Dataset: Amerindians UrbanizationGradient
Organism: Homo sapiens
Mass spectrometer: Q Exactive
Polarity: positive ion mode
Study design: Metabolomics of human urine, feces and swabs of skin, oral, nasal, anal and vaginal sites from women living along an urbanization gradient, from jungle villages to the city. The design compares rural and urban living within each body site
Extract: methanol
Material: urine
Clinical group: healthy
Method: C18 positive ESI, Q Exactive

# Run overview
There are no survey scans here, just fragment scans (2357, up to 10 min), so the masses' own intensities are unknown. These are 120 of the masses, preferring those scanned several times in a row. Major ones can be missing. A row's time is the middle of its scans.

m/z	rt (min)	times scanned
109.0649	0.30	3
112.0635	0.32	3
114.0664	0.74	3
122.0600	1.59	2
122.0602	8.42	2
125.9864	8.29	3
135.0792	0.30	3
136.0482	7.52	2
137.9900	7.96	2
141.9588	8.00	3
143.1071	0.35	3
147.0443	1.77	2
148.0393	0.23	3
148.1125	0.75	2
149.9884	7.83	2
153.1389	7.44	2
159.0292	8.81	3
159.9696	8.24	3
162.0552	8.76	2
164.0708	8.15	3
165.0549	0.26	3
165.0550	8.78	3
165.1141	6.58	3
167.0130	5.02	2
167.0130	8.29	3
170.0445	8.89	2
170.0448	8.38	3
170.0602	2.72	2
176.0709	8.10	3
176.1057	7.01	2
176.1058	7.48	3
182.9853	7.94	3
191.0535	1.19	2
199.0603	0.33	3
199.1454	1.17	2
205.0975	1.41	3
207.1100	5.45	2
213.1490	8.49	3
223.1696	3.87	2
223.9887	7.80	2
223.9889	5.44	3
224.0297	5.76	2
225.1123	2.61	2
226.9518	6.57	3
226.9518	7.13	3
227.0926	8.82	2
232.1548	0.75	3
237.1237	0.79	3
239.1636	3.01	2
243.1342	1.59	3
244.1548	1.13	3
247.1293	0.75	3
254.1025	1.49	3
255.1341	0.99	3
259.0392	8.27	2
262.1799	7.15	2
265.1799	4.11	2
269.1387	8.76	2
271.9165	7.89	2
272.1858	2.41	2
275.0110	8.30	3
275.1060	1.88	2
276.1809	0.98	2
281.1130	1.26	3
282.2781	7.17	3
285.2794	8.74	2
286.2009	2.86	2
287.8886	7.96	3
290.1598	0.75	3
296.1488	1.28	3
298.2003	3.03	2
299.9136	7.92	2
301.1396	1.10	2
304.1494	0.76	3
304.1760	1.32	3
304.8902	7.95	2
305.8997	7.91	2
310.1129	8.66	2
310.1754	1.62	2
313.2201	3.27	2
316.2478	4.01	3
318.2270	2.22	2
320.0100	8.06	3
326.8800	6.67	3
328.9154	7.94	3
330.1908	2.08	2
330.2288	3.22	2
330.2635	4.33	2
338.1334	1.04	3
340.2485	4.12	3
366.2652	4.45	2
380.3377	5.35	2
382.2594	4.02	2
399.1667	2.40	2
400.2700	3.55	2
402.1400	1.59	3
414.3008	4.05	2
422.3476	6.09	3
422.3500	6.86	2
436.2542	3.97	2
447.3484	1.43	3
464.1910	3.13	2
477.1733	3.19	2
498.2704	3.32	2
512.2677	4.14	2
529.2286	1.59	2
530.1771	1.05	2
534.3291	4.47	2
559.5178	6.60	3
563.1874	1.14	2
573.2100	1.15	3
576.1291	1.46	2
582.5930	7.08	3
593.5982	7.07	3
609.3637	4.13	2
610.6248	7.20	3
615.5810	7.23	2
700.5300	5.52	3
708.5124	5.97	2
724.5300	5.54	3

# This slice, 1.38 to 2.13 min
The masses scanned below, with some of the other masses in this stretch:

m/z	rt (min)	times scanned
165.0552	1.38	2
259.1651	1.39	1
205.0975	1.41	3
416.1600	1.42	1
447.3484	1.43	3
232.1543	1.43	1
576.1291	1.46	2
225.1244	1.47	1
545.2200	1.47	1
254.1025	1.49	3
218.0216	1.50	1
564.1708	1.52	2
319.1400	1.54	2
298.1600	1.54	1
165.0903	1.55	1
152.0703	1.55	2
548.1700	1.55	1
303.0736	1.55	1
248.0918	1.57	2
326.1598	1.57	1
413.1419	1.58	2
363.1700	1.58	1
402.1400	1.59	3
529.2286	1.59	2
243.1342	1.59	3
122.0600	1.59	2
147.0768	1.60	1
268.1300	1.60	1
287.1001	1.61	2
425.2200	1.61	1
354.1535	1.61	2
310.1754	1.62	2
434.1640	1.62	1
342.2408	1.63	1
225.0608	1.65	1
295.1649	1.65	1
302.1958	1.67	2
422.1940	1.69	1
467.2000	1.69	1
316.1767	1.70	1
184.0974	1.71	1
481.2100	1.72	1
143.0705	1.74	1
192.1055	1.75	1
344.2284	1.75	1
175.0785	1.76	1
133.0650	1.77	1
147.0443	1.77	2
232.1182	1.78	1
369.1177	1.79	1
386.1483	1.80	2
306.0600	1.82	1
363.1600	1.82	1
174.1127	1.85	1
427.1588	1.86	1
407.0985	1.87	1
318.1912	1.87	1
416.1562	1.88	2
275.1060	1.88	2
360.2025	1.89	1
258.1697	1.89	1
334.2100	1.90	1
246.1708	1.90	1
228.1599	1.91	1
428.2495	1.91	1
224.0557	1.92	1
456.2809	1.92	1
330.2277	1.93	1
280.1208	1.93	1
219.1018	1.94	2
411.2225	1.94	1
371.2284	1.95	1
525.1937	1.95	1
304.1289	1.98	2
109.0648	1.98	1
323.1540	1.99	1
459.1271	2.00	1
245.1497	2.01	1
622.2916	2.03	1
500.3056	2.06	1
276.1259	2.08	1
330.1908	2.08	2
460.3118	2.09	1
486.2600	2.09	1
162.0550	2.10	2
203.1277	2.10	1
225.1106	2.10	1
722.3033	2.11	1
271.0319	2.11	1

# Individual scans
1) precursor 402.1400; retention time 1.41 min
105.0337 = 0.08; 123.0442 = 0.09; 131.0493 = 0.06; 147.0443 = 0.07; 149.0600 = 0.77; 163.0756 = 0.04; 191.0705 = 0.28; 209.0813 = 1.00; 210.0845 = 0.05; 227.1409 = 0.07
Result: C17H24NO10+; most likely C17H20O10 as [M+NH4]+. No structure assigned.
Fragment ions:
209.0813 C11H13O4+
191.0705 C11H11O3+
149.0600 C9H9O2+
147.0443 C9H7O2+
131.0493 C9H7O+
123.0442 C7H7O2+
105.0337 C7H5O+

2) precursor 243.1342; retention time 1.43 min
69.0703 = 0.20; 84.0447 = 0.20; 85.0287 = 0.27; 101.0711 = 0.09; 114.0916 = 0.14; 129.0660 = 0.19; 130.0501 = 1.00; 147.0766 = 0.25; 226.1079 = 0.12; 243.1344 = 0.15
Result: The ion is C11H19N2O4+. Class: Carboxylic acids and derivatives.
Fragment ions:
243.1344 precursor
226.1079 C11H16NO4+
147.0766 C5H11N2O3+
130.0501 C5H8NO3+
129.0660 C5H9N2O2+
114.0916 C6H12NO+
101.0711 C4H9N2O+
85.0287 C4H5O2+
84.0447 C4H6NO+
69.0703 C5H9+

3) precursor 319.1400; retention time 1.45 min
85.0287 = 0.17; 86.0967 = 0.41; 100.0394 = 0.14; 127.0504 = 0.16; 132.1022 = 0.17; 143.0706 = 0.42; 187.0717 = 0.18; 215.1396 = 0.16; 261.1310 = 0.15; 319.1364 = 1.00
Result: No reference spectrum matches. Candidate ion formulas, none certain: C15H19N4O4+ 0.53. The first would be C15H18N4O4 as [M+H]+. If C15H19N4O4+: assigned product ions: 187.0717 C7H11N2O4+, 143.0706 C7H11O3+, 132.1022 C6H14NO2+, 127.0504 C5H7N2O2+, 100.0394 C4H6NO2+, 86.0967 C5H12N+, 85.0287 C4H5O2+.

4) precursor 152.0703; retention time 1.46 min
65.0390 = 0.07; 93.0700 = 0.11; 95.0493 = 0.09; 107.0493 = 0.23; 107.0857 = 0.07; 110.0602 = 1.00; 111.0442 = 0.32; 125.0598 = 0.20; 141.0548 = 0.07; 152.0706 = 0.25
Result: The ion is C8H10NO2+. May be an in-source fragment.
Fragment ions:
152.0706 precursor
125.0598 C7H9O2+
111.0442 C6H7O2+
110.0602 C6H8NO+
107.0493 C7H7O+
95.0493 C6H7O+
93.0700 C7H9+
65.0390 C5H5+

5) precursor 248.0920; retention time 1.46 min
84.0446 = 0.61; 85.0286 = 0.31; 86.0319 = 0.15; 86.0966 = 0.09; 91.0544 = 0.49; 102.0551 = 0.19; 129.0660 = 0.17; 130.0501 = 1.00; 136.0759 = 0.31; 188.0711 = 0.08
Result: Tentatively N-Phenylacetylglutamic acid, O=C(O)CCC(NC(=O)Cc1ccccc1)C(=O)O or a related isomer (C13H15NO5, [M+H-H2O]+). Class: Carboxylic acids and derivatives.
Fragment ions:
188.0711 C11H10NO2+
136.0759 C8H10NO+
130.0501 C5H8NO3+
102.0551 C4H8NO2+
91.0544 C7H7+
85.0286 C4H5O2+
84.0446 C4H6NO+
Possible structures for C13H15NO5 [M+H-H2O]+ (probability):
N-Phenylacetylglutamic acid, O=C(O)CCC(NC(=O)Cc1ccccc1)C(=O)O (43%)
not listed (57%)

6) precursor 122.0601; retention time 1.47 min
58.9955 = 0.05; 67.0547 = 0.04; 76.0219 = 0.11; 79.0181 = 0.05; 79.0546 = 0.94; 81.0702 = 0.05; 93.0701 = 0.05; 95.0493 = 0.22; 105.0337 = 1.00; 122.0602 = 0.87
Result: The ion is C7H8NO+. Class: Benzene and substituted derivatives.
Fragment ions:
122.0602 precursor
105.0337 C7H5O+
95.0493 C6H7O+
79.0546 C6H7+
79.0181 C5H3O+
67.0547 C5H7+

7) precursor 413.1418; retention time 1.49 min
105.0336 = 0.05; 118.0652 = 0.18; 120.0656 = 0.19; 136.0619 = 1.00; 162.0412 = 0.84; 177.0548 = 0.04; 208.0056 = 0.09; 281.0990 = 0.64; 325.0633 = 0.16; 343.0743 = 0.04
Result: Level 3: C15H20N6O8 | [M+H]+ | N6-Threonylcarbamoyladenosine or isomer | CC(O)C(NC(=O)Nc1ncnc2c1ncn2C1OC(CO)C(O)C1O)C(=O)O. Compound class: Nucleosides, nucleotides, and analogues > Purine nucleosides.
Fragment ions:
162.0412 C6H4N5O+
136.0619 C5H6N5+
120.0656 C4H10NO3+

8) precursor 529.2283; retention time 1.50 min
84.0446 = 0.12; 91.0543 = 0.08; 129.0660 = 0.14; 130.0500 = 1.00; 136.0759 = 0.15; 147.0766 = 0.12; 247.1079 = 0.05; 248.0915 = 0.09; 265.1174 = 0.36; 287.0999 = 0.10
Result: The ion is C26H33N4O8+. Class: Carboxylic acids and derivatives.
Fragment ions:
287.0999 C10H15N4O6+
265.1174 C13H17N2O4+
248.0915 C13H14NO4+
247.1079 C13H15N2O3+
147.0766 C5H11N2O3+
136.0759 C8H10NO+
130.0500 C5H8NO3+
129.0660 C5H9N2O2+
91.0543 C7H7+
84.0446 C4H6NO+

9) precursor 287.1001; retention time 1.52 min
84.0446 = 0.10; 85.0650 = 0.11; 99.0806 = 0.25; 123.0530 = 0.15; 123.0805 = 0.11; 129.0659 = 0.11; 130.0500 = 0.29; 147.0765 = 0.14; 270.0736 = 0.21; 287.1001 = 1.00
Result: Tentatively Phenylacetylglutamine, NC(=O)CCC(NC(=O)Cc1ccccc1)C(=O)O (C13H16N2O4, [M+Na]+). Class: Carboxylic acids and derivatives.
Fragment ions:
287.1001 precursor
270.0736 C13H13NNaO4+
147.0765 C5H11N2O3+
130.0500 C5H8NO3+
129.0659 C5H9N2O2+
123.0805 C8H11O+
123.0530 C4H8N2NaO+
99.0806 C6H11O+
85.0650 C5H9O+
84.0446 C4H6NO+
Possible structures for C13H16N2O4 [M+Na]+ (probability):
Phenylacetylglutamine, NC(=O)CCC(NC(=O)Cc1ccccc1)C(=O)O (65%)
not listed (35%)

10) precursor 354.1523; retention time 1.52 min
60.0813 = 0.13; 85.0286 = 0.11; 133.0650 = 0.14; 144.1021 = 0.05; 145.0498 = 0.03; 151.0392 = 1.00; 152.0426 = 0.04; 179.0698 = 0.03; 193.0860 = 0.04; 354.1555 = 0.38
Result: A weak lead: CAR 8:2;O3, C15H25NO7, [M+Na]+. This ion alone may not settle the call.
Fragment ions:
354.1555 precursor
193.0860 C11H13O3+
151.0392 C8H7O3+
144.1021 C7H14NO2+
133.0650 C9H9O+
85.0286 C4H5O2+
60.0813 C3H10N+

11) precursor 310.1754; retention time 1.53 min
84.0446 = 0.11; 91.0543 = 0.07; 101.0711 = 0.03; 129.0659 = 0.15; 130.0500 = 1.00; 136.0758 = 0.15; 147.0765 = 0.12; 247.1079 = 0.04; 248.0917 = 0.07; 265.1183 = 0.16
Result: Tentative composition C15H24N3O4+. Class: Carboxylic acids and derivatives.
Fragment ions:
265.1183 C13H17N2O4+
247.1079 C13H15N2O3+
147.0765 C5H11N2O3+
136.0758 C8H10NO+
130.0500 C5H8NO3+
129.0659 C5H9N2O2+
91.0543 C7H7+
84.0446 C4H6NO+

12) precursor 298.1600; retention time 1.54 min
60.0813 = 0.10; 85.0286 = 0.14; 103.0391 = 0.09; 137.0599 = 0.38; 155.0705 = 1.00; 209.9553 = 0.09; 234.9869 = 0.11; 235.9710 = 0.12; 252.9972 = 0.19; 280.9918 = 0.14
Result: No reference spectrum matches. Formula: undetermined. Fragments with one fitting formula: 103.0391 C4H7O3+, 85.0286 C4H5O2+, 60.0813 C3H10N+.

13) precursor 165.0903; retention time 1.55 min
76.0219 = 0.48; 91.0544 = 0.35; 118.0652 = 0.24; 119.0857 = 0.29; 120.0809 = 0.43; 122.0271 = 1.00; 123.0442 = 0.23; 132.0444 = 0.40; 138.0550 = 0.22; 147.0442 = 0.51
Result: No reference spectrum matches. Formula: undetermined. Precursor loses C3H6 to 123.0442, CH2O2 to 119.0857. Fragments with one fitting formula: 123.0442 C7H7O2+, 120.0809 C8H10N+, 119.0857 C9H11+, 118.0652 C8H8N+, 91.0544 C7H7+.

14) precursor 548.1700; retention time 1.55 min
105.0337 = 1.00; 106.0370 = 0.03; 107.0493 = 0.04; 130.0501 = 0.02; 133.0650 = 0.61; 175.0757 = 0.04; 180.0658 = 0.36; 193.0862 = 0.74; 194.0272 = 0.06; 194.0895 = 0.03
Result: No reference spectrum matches. Candidate ion formulas, none certain: C25H30N3O9S+ 0.26.

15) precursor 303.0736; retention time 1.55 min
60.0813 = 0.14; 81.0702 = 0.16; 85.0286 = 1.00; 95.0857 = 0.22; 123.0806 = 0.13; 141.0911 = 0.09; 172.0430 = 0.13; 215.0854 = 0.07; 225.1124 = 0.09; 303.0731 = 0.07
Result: Comes out with scan 9, and the two masses fit one molecule, C13H16N2O4, as [M+Na]+ there and [M+K]+ here. Without that clue: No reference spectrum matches. Formula: undetermined. Fragments with one fitting formula: 141.0911 C8H13O2+, 123.0806 C8H11O+, 95.0857 C7H11+, 85.0286 C4H5O2+, 81.0702 C6H9+, 60.0813 C3H10N+.

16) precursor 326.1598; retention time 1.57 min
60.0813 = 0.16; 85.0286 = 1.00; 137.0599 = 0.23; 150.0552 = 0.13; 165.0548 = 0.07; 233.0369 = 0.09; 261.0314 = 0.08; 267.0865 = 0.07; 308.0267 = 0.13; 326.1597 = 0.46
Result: C16H24NO6+; most likely C16H23NO6 as [M+H]+. No structure assigned.
Fragment ions:
326.1597 precursor
267.0865 C13H15O6+
165.0548 C9H9O3+
150.0552 C8H8NO2+
137.0599 C8H9O2+
85.0286 C4H5O2+
60.0813 C3H10N+
Possible structures for C16H23NO6 [M+H]+ (probability):
COc1cc(CC(=O)OC(CC(=O)[O-])C[N+](C)(C)C)ccc1O (in silico) (15%)
not listed (85%)

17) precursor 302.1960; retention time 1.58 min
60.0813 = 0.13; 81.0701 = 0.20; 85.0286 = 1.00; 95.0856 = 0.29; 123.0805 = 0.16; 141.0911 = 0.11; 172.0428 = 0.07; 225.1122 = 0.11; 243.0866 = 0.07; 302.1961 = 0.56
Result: Fragments are those of a acylcarnitine. Mass fits CAR 8:1;O, C15H27NO5, as [M+H]+.
Fragment ions:
302.1961 precursor
225.1122 C12H17O4+
141.0911 C8H13O2+
123.0805 C8H11O+
95.0856 C7H11+
85.0286 C4H5O2+
81.0701 C6H9+
60.0813 C3H10N+

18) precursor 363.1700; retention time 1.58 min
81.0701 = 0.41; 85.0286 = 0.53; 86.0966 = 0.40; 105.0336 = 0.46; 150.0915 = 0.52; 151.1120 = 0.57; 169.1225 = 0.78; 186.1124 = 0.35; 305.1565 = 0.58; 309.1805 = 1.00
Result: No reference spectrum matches. Formula: undetermined. Fragments with one fitting formula: 169.1225 C10H17O2+, 151.1120 C10H15O+, 150.0915 C9H12NO+, 86.0966 C5H12N+, 85.0286 C4H5O2+, 81.0701 C6H9+.

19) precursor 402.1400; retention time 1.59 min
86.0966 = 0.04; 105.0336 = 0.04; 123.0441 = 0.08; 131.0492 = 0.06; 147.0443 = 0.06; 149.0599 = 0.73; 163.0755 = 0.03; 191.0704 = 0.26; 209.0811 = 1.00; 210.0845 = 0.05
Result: C17H24NO10+; most likely C17H20O10 as [M+NH4]+. No structure assigned.
Fragment ions:
209.0811 C11H13O4+
191.0704 C11H11O3+
149.0599 C9H9O2+
147.0443 C9H7O2+
131.0492 C9H7O+
123.0441 C7H7O2+
105.0336 C7H5O+
Possible structures for C17H20O10 [M+NH4]+ (probability):
O=C1CCC(Cc2ccc(O)c(OC3OC(C(=O)O)C(O)C(O)C3O)c2)O1 (18%)
O=C1CCC(Cc2ccc(OC3OC(C(=O)O)C(O)C(O)C3O)c(O)c2)O1 (10%)
not listed (72%)

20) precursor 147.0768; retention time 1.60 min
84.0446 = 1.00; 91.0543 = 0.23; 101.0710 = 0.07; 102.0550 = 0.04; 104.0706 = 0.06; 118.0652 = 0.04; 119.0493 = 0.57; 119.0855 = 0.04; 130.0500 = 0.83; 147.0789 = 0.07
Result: The ion is C5H11N2O3+. Class: Carboxylic acids and derivatives.
Fragment ions:
130.0500 C5H8NO3+
104.0706 C4H10NO2+
102.0550 C4H8NO2+
101.0710 C4H9N2O+
84.0446 C4H6NO+

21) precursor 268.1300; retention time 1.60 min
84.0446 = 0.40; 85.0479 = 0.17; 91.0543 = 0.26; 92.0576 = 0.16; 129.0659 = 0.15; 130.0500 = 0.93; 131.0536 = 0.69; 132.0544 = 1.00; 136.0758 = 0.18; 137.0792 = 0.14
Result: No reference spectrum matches. Formula: undetermined. Fragments with one fitting formula: 136.0758 C8H10NO+, 130.0500 C5H8NO3+, 129.0659 C5H9N2O2+, 91.0543 C7H7+, 84.0446 C4H6NO+.

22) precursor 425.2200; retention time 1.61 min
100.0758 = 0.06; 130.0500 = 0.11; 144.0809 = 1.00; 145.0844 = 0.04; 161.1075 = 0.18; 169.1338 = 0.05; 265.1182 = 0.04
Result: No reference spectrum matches. Formula: undetermined. Fragments with one fitting formula: 161.1075 C10H13N2+, 144.0809 C10H10N+, 130.0500 C5H8NO3+, 100.0758 C5H10NO+.

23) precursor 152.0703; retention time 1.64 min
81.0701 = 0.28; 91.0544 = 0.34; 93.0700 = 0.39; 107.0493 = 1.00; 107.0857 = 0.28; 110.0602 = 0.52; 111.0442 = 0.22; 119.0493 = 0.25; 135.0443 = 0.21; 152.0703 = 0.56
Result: The ion is C8H10NO2+.
Fragment ions:
152.0703 precursor
135.0443 C8H7O2+
111.0442 C6H7O2+
110.0602 C6H8NO+
107.0493 C7H7O+
93.0700 C7H9+
91.0544 C7H7+
81.0701 C6H9+

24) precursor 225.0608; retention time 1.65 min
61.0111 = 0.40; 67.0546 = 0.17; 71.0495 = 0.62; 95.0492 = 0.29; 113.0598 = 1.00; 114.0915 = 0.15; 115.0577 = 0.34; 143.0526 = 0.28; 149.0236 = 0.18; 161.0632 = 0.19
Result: C8H17O3S2+; most likely C8H16O3S2 as [M+H]+. No structure assigned.
Fragment ions:
161.0632 C7H13O2S+
143.0526 C7H11OS+
115.0577 C6H11S+
113.0598 C6H9O2+
95.0492 C6H7O+
71.0495 C4H7O+
67.0546 C5H7+
61.0111 C2H5S+

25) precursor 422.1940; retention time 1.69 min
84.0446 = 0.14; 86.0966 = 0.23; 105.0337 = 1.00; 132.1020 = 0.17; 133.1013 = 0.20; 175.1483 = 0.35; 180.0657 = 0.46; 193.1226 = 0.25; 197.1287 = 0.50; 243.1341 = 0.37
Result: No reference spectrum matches. Formula: undetermined. Fragments with one fitting formula: 133.1013 C10H13+, 132.1020 C6H14NO2+, 86.0966 C5H12N+, 84.0446 C4H6NO+.

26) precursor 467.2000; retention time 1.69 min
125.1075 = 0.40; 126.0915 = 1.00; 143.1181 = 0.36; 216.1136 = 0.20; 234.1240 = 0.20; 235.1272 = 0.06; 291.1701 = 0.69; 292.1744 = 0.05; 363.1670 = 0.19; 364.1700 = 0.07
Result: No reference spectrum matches. Formula: undetermined. Fragments with one fitting formula: 143.1181 C7H15N2O+, 126.0915 C7H12NO+, 125.1075 C7H13N2+.

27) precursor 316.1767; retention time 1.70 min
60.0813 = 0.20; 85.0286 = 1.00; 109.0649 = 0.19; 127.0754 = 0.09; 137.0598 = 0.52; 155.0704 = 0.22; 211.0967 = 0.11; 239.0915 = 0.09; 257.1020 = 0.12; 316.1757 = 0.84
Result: Lipid: CAR 8:2;O2 (C15H25NO6, [M+H]+).
Fragment ions:
316.1757 precursor
257.1020 C12H17O6+
239.0915 C12H15O5+
211.0967 C11H15O4+
155.0704 C8H11O3+
137.0598 C8H9O2+
127.0754 C7H11O2+
109.0649 C7H9O+
85.0286 C4H5O2+
60.0813 C3H10N+

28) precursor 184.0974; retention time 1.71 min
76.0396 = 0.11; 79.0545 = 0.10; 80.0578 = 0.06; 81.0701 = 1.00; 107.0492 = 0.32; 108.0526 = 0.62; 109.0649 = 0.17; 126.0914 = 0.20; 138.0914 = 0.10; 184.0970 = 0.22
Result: C9H14NO3+; most likely C9H13NO3 as [M+H]+. No structure assigned. Class: Carboxylic acids and derivatives.
Fragment ions:
184.0970 precursor
138.0914 C8H12NO+
126.0914 C7H12NO+
109.0649 C7H9O+
107.0492 C7H7O+
81.0701 C6H9+
79.0545 C6H7+
76.0396 C2H6NO2+
Possible structures for C9H13NO3 [M+H]+ (probability):
2-(hept-6-ynoylamino)acetic acid, C#CCCCCC(=O)NCC(=O)O (in silico) (17%)
not listed (83%)

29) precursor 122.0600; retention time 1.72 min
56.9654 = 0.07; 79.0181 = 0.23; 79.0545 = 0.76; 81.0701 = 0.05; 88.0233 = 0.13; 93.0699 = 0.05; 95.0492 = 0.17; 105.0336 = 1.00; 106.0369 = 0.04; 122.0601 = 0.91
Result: The ion is C7H8NO+. Class: Benzene and substituted derivatives.
Fragment ions:
122.0601 precursor
105.0336 C7H5O+
95.0492 C6H7O+
79.0545 C6H7+
79.0181 C5H3O+

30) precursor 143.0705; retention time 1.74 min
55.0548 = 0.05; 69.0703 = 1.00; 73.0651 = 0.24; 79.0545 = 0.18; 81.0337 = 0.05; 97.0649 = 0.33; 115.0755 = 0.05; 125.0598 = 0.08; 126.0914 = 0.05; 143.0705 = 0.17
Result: The ion is C7H11O3+.
Fragment ions:
143.0705 precursor
125.0598 C7H9O2+
115.0755 C6H11O2+
97.0649 C6H9O+
81.0337 C5H5O+
79.0545 C6H7+
73.0651 C4H9O+
69.0703 C5H9+
55.0548 C4H7+

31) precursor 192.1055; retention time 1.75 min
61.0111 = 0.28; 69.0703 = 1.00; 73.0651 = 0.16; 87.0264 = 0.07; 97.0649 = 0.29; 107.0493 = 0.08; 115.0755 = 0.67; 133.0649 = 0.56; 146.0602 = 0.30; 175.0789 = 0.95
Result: The ion is C8H18NO2S+.
Fragment ions:
175.0789 C8H15O2S+
115.0755 C6H11O2+
97.0649 C6H9O+
87.0264 C4H7S+
73.0651 C4H9O+
69.0703 C5H9+
61.0111 C2H5S+

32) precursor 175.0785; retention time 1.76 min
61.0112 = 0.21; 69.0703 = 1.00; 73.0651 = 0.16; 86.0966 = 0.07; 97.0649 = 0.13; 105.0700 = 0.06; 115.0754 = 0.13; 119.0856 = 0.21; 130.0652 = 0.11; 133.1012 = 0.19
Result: The ion is C8H15O2S+.
Fragment ions:
115.0754 C6H11O2+
105.0700 C8H9+
97.0649 C6H9O+
73.0651 C4H9O+
69.0703 C5H9+
61.0112 C2H5S+

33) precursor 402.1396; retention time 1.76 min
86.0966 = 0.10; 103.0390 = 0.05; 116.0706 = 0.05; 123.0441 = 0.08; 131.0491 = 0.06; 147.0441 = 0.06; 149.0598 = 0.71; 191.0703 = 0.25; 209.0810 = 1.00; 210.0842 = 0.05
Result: The ion is C17H24NO10+.
Fragment ions:
209.0810 C11H13O4+
191.0703 C11H11O3+
149.0598 C9H9O2+
147.0441 C9H7O2+
131.0491 C9H7O+
123.0441 C7H7O2+
103.0390 C4H7O3+

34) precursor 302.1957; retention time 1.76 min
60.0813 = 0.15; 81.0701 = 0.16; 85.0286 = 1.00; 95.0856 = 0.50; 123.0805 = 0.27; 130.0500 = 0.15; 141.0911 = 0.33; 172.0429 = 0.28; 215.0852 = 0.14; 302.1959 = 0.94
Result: Lipid: CAR 8:1;O (C15H27NO5, [M+H]+).
Fragment ions:
302.1959 precursor
141.0911 C8H13O2+
130.0500 C5H8NO3+
123.0805 C8H11O+
95.0856 C7H11+
85.0286 C4H5O2+
81.0701 C6H9+
60.0813 C3H10N+

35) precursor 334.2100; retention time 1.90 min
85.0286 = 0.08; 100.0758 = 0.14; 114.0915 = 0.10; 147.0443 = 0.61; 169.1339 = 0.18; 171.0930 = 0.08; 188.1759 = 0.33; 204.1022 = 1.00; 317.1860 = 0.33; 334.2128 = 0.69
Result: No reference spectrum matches. Formula: undetermined. Fragments with one fitting formula: 169.1339 C9H17N2O+, 114.0915 C6H12NO+, 100.0758 C5H10NO+, 85.0286 C4H5O2+.

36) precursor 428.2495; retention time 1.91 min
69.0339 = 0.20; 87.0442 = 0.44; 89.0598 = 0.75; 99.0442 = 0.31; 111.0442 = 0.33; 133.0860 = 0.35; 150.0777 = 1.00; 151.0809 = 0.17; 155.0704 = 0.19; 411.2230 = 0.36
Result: C18H38NO10+; most likely C18H34O10 as [M+NH4]+. No structure assigned.
Fragment ions:
411.2230 C18H35O10+
155.0704 C8H11O3+
133.0860 C6H13O3+
111.0442 C6H7O2+
99.0442 C5H7O2+
89.0598 C4H9O2+
87.0442 C4H7O2+
69.0339 C4H5O+

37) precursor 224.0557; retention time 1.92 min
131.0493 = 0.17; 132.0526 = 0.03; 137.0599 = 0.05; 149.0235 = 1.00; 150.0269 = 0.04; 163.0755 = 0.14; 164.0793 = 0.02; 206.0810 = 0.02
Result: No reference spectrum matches. Candidate ion formulas, none certain: C10H10NO5+ 0.87. The first would be C10H9NO5 as [M+H]+. If C10H10NO5+: assigned ions: 149.0235 C8H5O3+, 137.0599 C8H9O2+, 131.0493 C9H7O+. Precursor loses C2H5NO2 to 149.0235.

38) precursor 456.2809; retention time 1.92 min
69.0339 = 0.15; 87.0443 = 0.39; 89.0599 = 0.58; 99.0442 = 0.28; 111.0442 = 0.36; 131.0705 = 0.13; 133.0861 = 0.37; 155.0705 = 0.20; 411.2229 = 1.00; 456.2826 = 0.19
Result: Tentative composition C20H42NO10+. This ion alone may not settle the call.
Fragment ions:
456.2826 precursor
411.2229 C18H35O10+
155.0705 C8H11O3+
133.0861 C6H13O3+
131.0705 C6H11O3+
111.0442 C6H7O2+
99.0442 C5H7O2+
89.0599 C4H9O2+
87.0443 C4H7O2+
69.0339 C4H5O+

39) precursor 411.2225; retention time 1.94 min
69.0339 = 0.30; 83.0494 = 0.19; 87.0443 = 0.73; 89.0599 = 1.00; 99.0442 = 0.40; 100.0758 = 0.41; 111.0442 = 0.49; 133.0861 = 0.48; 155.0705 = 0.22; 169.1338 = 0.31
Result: Elutes with scan 36, and together they fit one molecule, C18H34O10, as [M+NH4]+ there and [M+H]+ here. So this ion is probably C18H35O10+.
Fragment ions:
155.0705 C8H11O3+
133.0861 C6H13O3+
111.0442 C6H7O2+
99.0442 C5H7O2+
89.0599 C4H9O2+
87.0443 C4H7O2+
83.0494 C5H7O+
69.0339 C4H5O+
Possible structures for C18H34O10 [M+H]+ (probability):
OCCOCCOCCOC1COC2C(OCCOCCOCCO)COC12 (in silico) (10%)
not listed (90%)

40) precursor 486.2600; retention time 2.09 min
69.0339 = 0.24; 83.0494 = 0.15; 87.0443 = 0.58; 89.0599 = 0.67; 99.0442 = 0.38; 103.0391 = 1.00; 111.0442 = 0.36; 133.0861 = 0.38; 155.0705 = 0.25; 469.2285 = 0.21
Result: Tentative composition C26H36N3O6+.
Fragment ions:
155.0705 C8H11O3+
111.0442 C6H7O2+
103.0391 C4H7O3+
99.0442 C5H7O2+
87.0443 C4H7O2+
83.0494 C5H7O+
69.0339 C4H5O+

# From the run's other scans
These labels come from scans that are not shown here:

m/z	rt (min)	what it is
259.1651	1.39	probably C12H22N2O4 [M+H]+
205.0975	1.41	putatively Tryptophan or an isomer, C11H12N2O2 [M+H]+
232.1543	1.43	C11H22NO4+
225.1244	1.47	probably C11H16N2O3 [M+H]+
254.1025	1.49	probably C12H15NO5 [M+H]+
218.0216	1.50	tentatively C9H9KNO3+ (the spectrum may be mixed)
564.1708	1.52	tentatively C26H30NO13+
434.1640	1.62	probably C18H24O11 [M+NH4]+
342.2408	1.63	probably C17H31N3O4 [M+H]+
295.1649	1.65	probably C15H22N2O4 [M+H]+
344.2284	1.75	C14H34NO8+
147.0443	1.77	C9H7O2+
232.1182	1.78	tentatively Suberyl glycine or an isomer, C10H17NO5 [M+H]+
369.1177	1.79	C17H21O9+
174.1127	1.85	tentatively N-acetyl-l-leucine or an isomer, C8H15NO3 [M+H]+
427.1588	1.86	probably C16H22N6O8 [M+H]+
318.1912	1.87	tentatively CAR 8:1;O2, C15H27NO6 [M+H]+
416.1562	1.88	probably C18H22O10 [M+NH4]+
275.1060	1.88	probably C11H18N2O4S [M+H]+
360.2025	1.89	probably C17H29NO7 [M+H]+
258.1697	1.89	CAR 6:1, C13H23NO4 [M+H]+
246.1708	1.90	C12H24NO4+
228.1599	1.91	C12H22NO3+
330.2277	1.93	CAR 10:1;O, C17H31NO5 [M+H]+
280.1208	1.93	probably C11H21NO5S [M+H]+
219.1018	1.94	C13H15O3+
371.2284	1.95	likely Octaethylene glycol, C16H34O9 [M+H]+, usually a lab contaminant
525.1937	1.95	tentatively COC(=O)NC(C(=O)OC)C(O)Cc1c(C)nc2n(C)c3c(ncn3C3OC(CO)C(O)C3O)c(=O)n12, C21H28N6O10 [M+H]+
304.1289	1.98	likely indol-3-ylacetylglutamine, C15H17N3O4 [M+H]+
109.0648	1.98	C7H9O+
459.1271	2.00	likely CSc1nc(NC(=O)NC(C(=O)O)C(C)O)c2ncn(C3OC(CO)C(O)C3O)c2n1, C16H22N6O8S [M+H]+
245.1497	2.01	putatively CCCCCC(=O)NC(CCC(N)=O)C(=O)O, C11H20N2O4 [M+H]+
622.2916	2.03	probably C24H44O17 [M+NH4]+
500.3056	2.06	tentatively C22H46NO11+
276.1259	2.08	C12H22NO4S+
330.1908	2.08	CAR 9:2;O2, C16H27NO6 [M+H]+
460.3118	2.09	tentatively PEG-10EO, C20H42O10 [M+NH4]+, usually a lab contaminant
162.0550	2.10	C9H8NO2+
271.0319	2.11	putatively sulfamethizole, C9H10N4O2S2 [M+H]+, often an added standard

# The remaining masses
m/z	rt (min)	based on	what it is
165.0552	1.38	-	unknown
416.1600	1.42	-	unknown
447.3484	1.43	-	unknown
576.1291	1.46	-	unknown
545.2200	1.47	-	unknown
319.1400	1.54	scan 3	unknown
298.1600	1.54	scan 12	unknown
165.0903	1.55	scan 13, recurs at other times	unknown (perhaps background, or a peak's tail)
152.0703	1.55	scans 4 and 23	C8H10NO2+
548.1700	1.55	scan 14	unknown
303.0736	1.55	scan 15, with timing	probably [M+K]+ of the molecule that gives 287.1001 (tentatively Phenylacetylglutamine)
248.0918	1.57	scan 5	tentatively N-Phenylacetylglutamic acid or an isomer, C13H15NO5 [M+H-H2O]+
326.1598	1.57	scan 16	probably C16H23NO6 [M+H]+
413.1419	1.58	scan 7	tentatively N6-Threonylcarbamoyladenosine or an isomer, C15H20N6O8 [M+H]+
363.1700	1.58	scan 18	unknown
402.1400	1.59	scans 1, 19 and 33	probably C17H20O10 [M+NH4]+
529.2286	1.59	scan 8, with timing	probably [2M+H]+ of the molecule that gives 287.1001 (tentatively Phenylacetylglutamine)
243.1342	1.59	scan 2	C11H19N2O4+
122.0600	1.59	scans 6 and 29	C7H8NO+
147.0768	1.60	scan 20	C5H11N2O3+
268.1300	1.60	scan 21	unknown
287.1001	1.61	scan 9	tentatively Phenylacetylglutamine, C13H16N2O4 [M+Na]+
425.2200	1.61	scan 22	unknown
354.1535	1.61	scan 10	tentatively CAR 8:2;O3, C15H25NO7 [M+Na]+
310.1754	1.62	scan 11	tentatively C15H24N3O4+
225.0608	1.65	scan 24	probably C8H16O3S2 [M+H]+
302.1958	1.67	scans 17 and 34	CAR 8:1;O, C15H27NO5 [M+H]+
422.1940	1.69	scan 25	unknown
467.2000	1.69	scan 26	unknown
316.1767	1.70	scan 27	CAR 8:2;O2, C15H25NO6 [M+H]+
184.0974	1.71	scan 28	probably C9H13NO3 [M+H]+
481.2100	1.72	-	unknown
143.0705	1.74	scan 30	C7H11O3+
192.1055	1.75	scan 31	C8H18NO2S+
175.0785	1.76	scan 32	C8H15O2S+
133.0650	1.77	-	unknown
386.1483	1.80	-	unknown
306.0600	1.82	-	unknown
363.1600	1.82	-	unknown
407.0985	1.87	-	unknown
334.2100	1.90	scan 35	unknown
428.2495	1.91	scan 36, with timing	probably [M+NH4]+ of the molecule that gives 411.2225 (C18H34O10)
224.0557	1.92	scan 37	unknown
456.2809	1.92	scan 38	tentatively C20H42NO10+
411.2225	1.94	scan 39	probably C18H34O10 [M+H]+
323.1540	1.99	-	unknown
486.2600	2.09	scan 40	tentatively C26H36N3O6+
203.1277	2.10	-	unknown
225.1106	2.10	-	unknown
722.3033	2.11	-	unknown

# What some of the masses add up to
- At 1.61 min, 3 masses probably come from one molecule, tentatively Phenylacetylglutamine (C13H16N2O4): 287.1001 [M+Na]+, 303.0736 [M+K]+ and 529.2286 [2M+H]+.
- At 1.94 min, 2 masses probably come from one molecule, C18H34O10: 411.2225 [M+H]+ and 428.2495 [M+NH4]+.